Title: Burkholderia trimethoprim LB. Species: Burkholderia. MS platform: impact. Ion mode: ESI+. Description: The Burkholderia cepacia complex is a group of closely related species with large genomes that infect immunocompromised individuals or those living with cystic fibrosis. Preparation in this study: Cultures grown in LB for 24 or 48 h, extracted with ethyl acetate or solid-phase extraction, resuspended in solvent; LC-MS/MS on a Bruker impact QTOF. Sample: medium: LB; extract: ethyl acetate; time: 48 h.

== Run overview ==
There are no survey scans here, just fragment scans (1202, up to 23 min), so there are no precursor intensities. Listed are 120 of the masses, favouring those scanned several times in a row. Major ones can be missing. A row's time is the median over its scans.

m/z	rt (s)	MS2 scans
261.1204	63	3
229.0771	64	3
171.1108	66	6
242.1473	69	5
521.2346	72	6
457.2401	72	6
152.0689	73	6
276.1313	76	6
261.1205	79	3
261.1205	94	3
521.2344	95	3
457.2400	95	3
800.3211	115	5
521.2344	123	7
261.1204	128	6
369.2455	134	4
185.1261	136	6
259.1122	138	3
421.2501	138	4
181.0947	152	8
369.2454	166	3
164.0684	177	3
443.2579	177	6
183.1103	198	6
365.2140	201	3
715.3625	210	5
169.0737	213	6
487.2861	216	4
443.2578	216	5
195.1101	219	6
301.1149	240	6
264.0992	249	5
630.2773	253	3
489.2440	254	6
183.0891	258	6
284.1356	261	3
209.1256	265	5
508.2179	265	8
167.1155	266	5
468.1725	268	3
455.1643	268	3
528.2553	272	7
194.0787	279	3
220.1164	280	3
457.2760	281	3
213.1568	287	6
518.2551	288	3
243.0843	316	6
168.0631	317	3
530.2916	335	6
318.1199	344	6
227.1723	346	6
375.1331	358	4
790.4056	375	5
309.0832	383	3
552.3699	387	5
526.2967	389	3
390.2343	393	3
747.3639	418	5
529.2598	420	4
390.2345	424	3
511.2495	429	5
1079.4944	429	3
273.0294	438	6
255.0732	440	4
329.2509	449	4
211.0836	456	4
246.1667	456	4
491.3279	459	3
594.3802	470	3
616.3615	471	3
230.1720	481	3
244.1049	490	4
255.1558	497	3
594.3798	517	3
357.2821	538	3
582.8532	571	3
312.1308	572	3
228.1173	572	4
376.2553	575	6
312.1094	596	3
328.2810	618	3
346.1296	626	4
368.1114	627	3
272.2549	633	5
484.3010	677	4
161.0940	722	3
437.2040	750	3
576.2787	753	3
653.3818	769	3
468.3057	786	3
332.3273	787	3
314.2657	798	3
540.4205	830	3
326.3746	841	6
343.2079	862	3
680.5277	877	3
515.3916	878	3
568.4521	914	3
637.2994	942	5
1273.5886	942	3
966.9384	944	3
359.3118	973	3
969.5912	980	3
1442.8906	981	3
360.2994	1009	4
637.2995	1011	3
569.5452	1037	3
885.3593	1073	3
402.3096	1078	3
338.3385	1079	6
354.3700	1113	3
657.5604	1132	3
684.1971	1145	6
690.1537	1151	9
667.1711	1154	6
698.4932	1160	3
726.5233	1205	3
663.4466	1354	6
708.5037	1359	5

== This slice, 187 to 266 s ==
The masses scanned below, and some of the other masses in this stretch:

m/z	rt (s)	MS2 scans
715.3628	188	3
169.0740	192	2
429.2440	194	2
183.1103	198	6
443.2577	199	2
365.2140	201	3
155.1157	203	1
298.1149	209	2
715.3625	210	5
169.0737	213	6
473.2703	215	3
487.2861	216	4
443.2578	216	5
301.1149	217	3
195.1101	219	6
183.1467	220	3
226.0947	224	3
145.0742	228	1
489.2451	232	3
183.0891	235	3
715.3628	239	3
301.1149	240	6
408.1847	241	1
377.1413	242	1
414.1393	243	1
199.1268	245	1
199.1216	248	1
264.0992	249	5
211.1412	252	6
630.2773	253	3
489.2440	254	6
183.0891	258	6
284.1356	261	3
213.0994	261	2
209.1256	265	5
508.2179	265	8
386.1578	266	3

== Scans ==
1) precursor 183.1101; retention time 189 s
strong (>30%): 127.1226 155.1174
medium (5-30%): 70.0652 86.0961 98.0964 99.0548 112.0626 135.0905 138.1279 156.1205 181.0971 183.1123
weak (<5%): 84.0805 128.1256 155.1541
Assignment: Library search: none. Formula: undetermined. Fragments with one fitting formula: 127.1226 C7H15N2+, 98.0964 C6H12N+, 86.0961 C5H12N+, 70.0652 C4H8N+.

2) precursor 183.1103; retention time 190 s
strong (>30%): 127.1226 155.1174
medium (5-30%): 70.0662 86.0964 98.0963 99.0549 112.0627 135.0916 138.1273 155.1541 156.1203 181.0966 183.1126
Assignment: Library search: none. Formula: undetermined. Fragments with one fitting formula: 127.1226 C7H15N2+, 98.0963 C6H12N+, 86.0964 C5H12N+, 70.0662 C4H8N+. Possible markers: 86.0964 (leucine or isoleucine immonium).

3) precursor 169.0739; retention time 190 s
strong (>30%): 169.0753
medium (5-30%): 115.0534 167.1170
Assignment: [M+H]+ of C11H8N2; a weak lead is Norharman, c1ccc2c(c1)[nH]c1cnccc12 or something close to it.
Ranked candidates for C11H8N2 [M+H]+: 0.39 Norharman, c1ccc2c(c1)[nH]c1cnccc12; 0.05 5-Carboline, c1ccc2c(c1)[nH]c1ccncc12; 0.04 Carboline, c1ccc2c(c1)[nH]c1ncccc12; 0.52 none of these

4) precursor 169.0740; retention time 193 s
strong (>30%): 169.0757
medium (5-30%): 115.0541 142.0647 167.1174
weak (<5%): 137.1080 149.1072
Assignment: Tentatively Norharman, c1ccc2c(c1)[nH]c1cnccc12 (C11H8N2, [M+H]+).
Ranked candidates for C11H8N2 [M+H]+: 0.54 Norharman, c1ccc2c(c1)[nH]c1cnccc12; 0.04 5-Carboline, c1ccc2c(c1)[nH]c1ccncc12; 0.42 none of these

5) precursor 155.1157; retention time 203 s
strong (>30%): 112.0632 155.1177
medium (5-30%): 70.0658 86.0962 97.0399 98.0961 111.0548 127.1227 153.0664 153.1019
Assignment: Peaks explained: 127.1227 C7H15N2+, 111.0548 C5H7N2O+, 98.0961 C6H12N+, 97.0399 C4H5N2O+, 86.0962 C5H12N+, 70.0658 C4H8N+. C8H15N2O+; most likely C8H14N2O as [M+H]+. No structure assigned.

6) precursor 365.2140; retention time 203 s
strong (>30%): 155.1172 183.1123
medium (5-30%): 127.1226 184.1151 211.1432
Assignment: Possibly a dimer of the ion at 183.1123. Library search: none. Tentative formulas, best first: C13H29N6O6+, score 0.08. Fragments with one fitting formula: 127.1226 C7H15N2+.

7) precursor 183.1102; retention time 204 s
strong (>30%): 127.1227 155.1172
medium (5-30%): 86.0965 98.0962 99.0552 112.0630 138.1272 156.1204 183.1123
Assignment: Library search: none. Formula: undetermined. Fragments with one fitting formula: 127.1227 C7H15N2+, 98.0962 C6H12N+, 86.0965 C5H12N+.

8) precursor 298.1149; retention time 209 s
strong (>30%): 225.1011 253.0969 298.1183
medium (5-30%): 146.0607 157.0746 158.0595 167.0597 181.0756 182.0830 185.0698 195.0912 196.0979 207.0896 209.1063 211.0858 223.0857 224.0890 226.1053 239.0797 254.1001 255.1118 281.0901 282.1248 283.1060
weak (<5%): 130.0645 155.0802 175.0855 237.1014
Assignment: Likely calcium adduct ion: CaC7H22N4O6+.

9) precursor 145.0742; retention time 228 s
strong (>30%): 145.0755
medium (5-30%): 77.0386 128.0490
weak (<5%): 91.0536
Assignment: Fragments: 128.0490 C9H6N+, 91.0536 C7H7+, 77.0386 C6H5+. Tentatively 4-Aminoquinoline, Nc1ccnc2ccccc12 (C9H8N2, [M+H]+). Likely class: Quinolines and derivatives.
Ranked candidates for C9H8N2 [M+H]+: 0.58 4-Aminoquinoline, Nc1ccnc2ccccc12; 0.15 2-aminoquinoline, Nc1ccc2ccccc2n1; 0.27 none of these

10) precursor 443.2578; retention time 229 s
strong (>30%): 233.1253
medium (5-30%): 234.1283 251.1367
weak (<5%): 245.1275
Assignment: Composition C22H36N4NaO4+; not identified further.

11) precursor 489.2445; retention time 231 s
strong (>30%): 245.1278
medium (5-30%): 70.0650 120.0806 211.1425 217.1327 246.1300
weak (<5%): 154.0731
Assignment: Assigned ions: 245.1278 C14H17N2O2+, 211.1425 C11H19N2O2+, 120.0806 C8H10N+, 70.0650 C4H8N+. Composition C28H33N4O4+; not identified further. Likely class: Carboxylic acids and derivatives.

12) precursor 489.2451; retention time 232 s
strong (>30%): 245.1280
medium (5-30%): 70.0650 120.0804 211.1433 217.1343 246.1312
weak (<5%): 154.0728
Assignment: Fragments: 245.1280 C14H17N2O2+, 211.1433 C11H19N2O2+. Composition C28H33N4O4+; not identified further. Likely class: Carboxylic acids and derivatives.

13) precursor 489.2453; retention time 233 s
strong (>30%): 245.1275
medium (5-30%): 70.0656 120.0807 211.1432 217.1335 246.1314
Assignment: Assigned ions: 245.1275 C14H17N2O2+, 217.1335 C13H17N2O+, 211.1432 C11H19N2O2+, 120.0807 C8H10N+, 70.0656 C4H8N+. Composition C28H33N4O4+; not identified further.

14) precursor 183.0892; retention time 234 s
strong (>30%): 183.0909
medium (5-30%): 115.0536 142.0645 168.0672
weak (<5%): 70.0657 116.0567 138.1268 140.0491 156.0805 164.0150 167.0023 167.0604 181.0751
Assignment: Fragment formulas: 142.0645 C10H8N+, 115.0536 C9H7+. Harman, Cc1nccc2c1[nH]c1ccccc12; C12H10N2, [M+H]+. No standard was run. Likely class: Harmala alkaloids.
Ranked candidates for C12H10N2 [M+H]+: 0.91 Harman, Cc1nccc2c1[nH]c1ccccc12; 0.09 none of these

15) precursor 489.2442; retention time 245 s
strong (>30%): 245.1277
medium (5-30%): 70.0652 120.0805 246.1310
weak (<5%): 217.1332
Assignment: Composition C28H33N4O4+; not identified further. Likely class: Carboxylic acids and derivatives.

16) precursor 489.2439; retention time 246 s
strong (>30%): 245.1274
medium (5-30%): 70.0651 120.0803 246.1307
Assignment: Composition C28H33N4O4+; not identified further. Likely class: Carboxylic acids and derivatives.

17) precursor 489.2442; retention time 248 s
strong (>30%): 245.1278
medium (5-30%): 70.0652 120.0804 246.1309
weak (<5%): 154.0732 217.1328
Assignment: Peaks explained: 245.1278 C14H17N2O2+, 217.1328 C13H17N2O+, 120.0804 C8H10N+, 70.0652 C4H8N+. Composition C28H33N4O4+; not identified further.

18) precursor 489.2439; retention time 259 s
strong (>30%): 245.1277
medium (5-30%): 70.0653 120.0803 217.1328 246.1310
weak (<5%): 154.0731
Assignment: Fragment formulas: 245.1277 C14H17N2O2+, 217.1328 C13H17N2O+, 120.0803 C8H10N+, 70.0653 C4H8N+. Composition C28H33N4O4+; not identified further. Likely class: Carboxylic acids and derivatives.

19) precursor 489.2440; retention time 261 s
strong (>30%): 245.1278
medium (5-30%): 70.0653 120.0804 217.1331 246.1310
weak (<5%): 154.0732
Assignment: Assigned product ions: 245.1278 C14H17N2O2+, 217.1331 C13H17N2O+, 120.0804 C8H10N+, 70.0653 C4H8N+. Composition C28H33N4O4+; not identified further.

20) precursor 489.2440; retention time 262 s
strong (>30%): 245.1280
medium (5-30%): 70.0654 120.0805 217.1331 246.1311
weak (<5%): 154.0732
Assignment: Fragment formulas: 245.1280 C14H17N2O2+, 120.0805 C8H10N+. Composition C28H33N4O4+; not identified further.

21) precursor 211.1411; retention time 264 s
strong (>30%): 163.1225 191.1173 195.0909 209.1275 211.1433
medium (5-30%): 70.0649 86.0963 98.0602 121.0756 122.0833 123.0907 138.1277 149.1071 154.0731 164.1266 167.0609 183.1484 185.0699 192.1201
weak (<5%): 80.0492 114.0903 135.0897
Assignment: Assigned ions: 163.1225 C10H15N2+, 123.0907 C7H11N2+. C11H19N2O2+; most likely C11H18N2O2 as [M+H]+. No structure assigned.

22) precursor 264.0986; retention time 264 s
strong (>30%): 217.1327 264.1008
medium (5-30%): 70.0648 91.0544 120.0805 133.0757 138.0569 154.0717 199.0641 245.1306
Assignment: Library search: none. Formula: undetermined. Fragments with one fitting formula: 120.0805 C8H10N+, 91.0544 C7H7+, 70.0648 C4H8N+. Possible markers: 120.0805 (phenylalanine immonium), 91.0544 (benzyl or tropylium), 70.0648 (proline immonium).

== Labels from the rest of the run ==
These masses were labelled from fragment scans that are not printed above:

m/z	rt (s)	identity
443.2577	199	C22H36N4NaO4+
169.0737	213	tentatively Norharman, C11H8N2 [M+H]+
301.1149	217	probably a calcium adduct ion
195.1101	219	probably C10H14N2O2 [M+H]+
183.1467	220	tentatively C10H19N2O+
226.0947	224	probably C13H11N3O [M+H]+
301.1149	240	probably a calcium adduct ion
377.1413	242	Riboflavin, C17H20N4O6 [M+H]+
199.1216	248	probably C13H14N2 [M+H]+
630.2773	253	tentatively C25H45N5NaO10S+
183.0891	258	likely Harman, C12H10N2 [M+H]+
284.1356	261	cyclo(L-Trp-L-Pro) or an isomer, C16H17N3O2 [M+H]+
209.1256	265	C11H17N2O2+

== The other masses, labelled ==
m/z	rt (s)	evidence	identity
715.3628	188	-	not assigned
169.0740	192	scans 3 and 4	tentatively Norharman or an isomer, C11H8N2 [M+H]+
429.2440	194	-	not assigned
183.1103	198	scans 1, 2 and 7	not assigned
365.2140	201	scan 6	not assigned
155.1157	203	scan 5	probably C8H14N2O [M+H]+
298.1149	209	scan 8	probably a calcium adduct ion
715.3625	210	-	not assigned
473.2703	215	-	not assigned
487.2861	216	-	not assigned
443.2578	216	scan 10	C22H36N4NaO4+
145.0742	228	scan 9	tentatively 4-Aminoquinoline, C9H8N2 [M+H]+
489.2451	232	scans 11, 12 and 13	C28H33N4O4+
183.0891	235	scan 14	Harman, C12H10N2 [M+H]+
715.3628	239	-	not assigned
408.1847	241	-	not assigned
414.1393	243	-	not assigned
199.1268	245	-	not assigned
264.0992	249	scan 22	not assigned
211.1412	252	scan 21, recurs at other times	probably C11H18N2O2 [M+H]+ (perhaps background, or a peak's tail)
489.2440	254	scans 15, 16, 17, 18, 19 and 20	C28H33N4O4+
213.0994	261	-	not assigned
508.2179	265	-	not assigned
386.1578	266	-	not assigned